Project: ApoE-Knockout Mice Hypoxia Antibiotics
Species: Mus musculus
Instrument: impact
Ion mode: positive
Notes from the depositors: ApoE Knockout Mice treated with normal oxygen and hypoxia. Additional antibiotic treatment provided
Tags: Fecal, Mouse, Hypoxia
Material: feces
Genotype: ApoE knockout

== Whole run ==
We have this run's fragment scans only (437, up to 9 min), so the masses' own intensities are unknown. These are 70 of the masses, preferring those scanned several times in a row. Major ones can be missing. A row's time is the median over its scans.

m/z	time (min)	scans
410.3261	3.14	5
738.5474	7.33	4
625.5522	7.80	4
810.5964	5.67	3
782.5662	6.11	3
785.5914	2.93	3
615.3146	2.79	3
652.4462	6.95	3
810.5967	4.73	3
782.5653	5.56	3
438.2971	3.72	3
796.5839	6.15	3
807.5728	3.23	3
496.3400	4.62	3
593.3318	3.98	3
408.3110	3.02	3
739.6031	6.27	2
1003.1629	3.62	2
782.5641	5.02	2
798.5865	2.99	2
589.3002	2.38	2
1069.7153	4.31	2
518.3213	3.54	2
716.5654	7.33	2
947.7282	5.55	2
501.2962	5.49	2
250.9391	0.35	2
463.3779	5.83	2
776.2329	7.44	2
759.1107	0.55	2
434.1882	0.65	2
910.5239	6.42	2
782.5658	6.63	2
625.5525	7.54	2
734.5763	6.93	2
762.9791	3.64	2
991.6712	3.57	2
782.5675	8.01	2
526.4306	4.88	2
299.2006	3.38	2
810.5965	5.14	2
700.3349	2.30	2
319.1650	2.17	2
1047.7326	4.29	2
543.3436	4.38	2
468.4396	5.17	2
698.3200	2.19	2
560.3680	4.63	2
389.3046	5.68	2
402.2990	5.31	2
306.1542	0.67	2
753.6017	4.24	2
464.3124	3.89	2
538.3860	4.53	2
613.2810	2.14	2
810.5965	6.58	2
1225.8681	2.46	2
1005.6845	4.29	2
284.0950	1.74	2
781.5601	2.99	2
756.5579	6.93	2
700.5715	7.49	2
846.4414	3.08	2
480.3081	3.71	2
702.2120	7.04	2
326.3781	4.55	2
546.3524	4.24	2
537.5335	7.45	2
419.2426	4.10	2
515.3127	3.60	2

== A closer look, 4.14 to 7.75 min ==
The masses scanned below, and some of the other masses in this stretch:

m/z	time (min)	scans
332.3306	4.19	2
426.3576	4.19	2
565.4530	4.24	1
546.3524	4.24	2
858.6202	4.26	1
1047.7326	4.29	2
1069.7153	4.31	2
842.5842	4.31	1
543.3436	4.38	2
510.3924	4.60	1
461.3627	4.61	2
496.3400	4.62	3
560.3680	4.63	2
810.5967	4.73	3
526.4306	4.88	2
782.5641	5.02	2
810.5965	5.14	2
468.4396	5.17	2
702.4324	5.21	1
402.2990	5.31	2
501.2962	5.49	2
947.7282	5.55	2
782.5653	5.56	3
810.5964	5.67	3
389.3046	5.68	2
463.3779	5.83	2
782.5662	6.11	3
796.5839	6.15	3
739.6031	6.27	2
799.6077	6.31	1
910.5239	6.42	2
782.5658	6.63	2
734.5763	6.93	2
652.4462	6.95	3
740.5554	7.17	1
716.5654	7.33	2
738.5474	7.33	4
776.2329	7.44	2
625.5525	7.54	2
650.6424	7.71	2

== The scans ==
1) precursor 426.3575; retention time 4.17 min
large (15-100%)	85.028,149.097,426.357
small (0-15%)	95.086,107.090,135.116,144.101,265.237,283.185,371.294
Best ion formula, uncertain: C25H48NO4+.
Peak formulas, by exact mass:
426.357 C25H48NO4+ precursor
149.097 C10H13O+
144.101 C7H14NO2+
135.116 C10H15+
95.086 C7H11+
85.028 C4H5O2+

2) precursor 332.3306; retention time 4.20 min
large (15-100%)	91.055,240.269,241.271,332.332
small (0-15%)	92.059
Composition C23H42N+; not identified further. Likely class: Benzene and substituted derivatives. A better scan would help confirm this.
Peak formulas, by exact mass:
332.332 C23H42N+ precursor
240.269 C16H34N+ (loss of C7H8)
91.055 C7H7+

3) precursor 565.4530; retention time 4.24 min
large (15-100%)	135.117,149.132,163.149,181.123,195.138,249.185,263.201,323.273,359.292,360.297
Low-mass fragments fit 163.149 C12H19+, 149.132 C11H17+, 135.117 C10H15+. Formula: undetermined. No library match.

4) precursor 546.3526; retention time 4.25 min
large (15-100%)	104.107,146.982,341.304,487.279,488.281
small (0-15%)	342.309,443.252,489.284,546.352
Lipid LPC 18:0 (C26H54NO7P, [M+Na]+), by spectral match. Branching and the place of the chain on the backbone are not determined. Belongs to lysophosphatidylcholine.
Peak formulas, by exact mass:
546.352 C26H54NNaO7P+ precursor
487.279 C23H45NaO7P+ (loss of C3H9N)
341.304 C21H41O3+
146.982 C2H5NaO4P+
104.107 C5H14NO+

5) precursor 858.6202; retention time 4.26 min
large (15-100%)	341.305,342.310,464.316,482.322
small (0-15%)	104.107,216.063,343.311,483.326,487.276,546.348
Low-mass fragments fit 104.107 C5H14NO+. Formula: undetermined. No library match.

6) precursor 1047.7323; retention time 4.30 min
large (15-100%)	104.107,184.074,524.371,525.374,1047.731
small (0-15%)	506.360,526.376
Comes out with scan 4, and the two masses fit one molecule, C26H54NO7P, as [M+Na]+ there and [2M+H]+ here. So this ion is probably C52H109N2O14P2+.

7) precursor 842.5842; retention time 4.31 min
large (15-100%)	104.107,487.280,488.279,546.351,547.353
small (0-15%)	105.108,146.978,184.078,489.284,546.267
Best ion formula, uncertain: C46H85NO10P+. A better scan would help confirm this.
Peak formulas, by exact mass:
488.279 C24H43NO7P+
487.280 C25H44O7P+
104.107 C5H14NO+

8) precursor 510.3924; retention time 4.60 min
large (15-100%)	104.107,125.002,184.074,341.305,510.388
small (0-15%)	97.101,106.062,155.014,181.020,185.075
Ion C26H57NO6P+, likely [M+H]+ of C26H56NO6P; structure open. Likely class: Glycerophospholipids.
Peak formulas, by exact mass:
510.388 C26H57NO6P+ precursor
341.305 C21H41O3+
184.074 C5H15NO4P+
104.107 C5H14NO+
97.101 C7H13+

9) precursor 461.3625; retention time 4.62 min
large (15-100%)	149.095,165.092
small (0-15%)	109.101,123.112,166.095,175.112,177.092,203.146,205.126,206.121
Composition C29H49O4+; not identified further. Likely class: Prenol lipids.
Peak formulas, by exact mass:
177.092 C11H13O2+
175.112 C12H15O+
165.092 C10H13O2+
109.101 C8H13+
Ranked candidates for C29H48O4 [M+H]+:
13'-carboxy-alpha-tocopherol, Cc1c(C)c2c(c(C)c1O)CCC(C)(CCCC(C)CCCC(C)CCCC(C)C(=O)O)O2 39%
not listed 61%

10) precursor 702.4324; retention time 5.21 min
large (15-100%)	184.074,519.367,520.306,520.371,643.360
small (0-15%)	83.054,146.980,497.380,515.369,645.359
Ion C34H66NNaO10P+, likely [M+Na]+ of C34H66NO10P; structure open. Likely class: Glycerophospholipids.
Peak formulas, by exact mass:
643.360 C31H57NaO10P+ (loss of C3H9N)
497.380 C27H54NaO6+
146.980 C3HNO6+•

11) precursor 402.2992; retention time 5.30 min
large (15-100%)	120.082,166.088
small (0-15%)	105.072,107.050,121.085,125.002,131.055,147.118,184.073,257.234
Likely the lipid FA 16:1 amide of phenylalanine (C25H39NO3, [M+H]+). A better scan would help confirm this.
Peak formulas, by exact mass:
120.082 C8H10N+
107.050 C7H7O+

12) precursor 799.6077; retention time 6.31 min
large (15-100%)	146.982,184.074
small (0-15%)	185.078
Best ion formula, uncertain: C45H85NO8P+.

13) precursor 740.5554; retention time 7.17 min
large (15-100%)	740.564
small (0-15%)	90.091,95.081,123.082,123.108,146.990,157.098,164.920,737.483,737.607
[M+H]+ of PC O-34:4, C42H78NO7P (rule-based lipid annotation).
Peak formulas, by exact mass:
740.564 C42H79NO7P+ precursor
90.091 C4H12NO+

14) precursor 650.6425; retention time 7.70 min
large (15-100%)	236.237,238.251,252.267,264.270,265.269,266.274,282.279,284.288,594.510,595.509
Cer 18:1;O2/24:0, C42H83NO3, [M+H]+; ceramide by its class-specific fragments. Double-bond positions are not determined.
Peak formulas, by exact mass:
282.279 C18H36NO+
264.270 C18H34N+
236.237 C16H30N+

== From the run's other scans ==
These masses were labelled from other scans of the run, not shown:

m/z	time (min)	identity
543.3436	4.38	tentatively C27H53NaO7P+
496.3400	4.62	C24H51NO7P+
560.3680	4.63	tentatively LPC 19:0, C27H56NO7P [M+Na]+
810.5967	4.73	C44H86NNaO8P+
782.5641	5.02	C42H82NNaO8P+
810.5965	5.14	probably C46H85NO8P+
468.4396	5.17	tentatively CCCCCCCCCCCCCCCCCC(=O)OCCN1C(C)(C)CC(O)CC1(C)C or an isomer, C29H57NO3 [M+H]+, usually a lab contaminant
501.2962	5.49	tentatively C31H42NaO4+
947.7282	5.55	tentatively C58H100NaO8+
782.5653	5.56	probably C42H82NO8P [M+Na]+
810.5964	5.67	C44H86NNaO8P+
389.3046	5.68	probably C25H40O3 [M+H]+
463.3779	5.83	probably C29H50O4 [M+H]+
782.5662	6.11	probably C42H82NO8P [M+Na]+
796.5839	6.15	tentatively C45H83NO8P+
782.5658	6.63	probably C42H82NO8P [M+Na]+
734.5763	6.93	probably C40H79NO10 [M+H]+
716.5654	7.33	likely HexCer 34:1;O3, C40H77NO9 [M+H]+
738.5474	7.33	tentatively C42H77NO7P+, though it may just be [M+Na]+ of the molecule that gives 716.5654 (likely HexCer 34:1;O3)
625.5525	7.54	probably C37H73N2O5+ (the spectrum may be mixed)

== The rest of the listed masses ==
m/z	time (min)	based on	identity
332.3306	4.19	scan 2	probably C23H42N+
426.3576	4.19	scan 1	tentatively C25H48NO4+
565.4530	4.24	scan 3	unknown
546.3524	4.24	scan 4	putatively LPC 18:0, C26H54NO7P [M+Na]+
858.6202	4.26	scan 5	unknown
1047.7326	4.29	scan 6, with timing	probably [2M+H]+ of the molecule that gives 546.3524 (putatively LPC 18:0)
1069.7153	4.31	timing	probably [2M+Na]+ of the molecule that gives 546.3524 (putatively LPC 18:0)
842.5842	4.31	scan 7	tentatively C46H85NO10P+
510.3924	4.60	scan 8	probably C26H56NO6P [M+H]+
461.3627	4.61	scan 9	C29H49O4+
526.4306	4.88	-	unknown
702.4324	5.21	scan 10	probably C34H66NO10P [M+Na]+
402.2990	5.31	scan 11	likely FA 16:1 amide of phenylalanine, C25H39NO3 [M+H]+
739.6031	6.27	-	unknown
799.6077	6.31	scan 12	perhaps an isotope peak of C45H85NO8P+
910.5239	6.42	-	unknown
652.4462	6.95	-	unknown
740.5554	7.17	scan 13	PC O-34:4, C42H78NO7P [M+H]+
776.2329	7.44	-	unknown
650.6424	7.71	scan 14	Cer 18:1;O2/24:0, C42H83NO3 [M+H]+

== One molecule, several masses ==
- At 4.24 min, 3 masses probably come from one molecule, putatively LPC 18:0 (C26H54NO7P): 546.3524 [M+Na]+, 1047.7326 [2M+H]+ and 1069.7153 [2M+Na]+.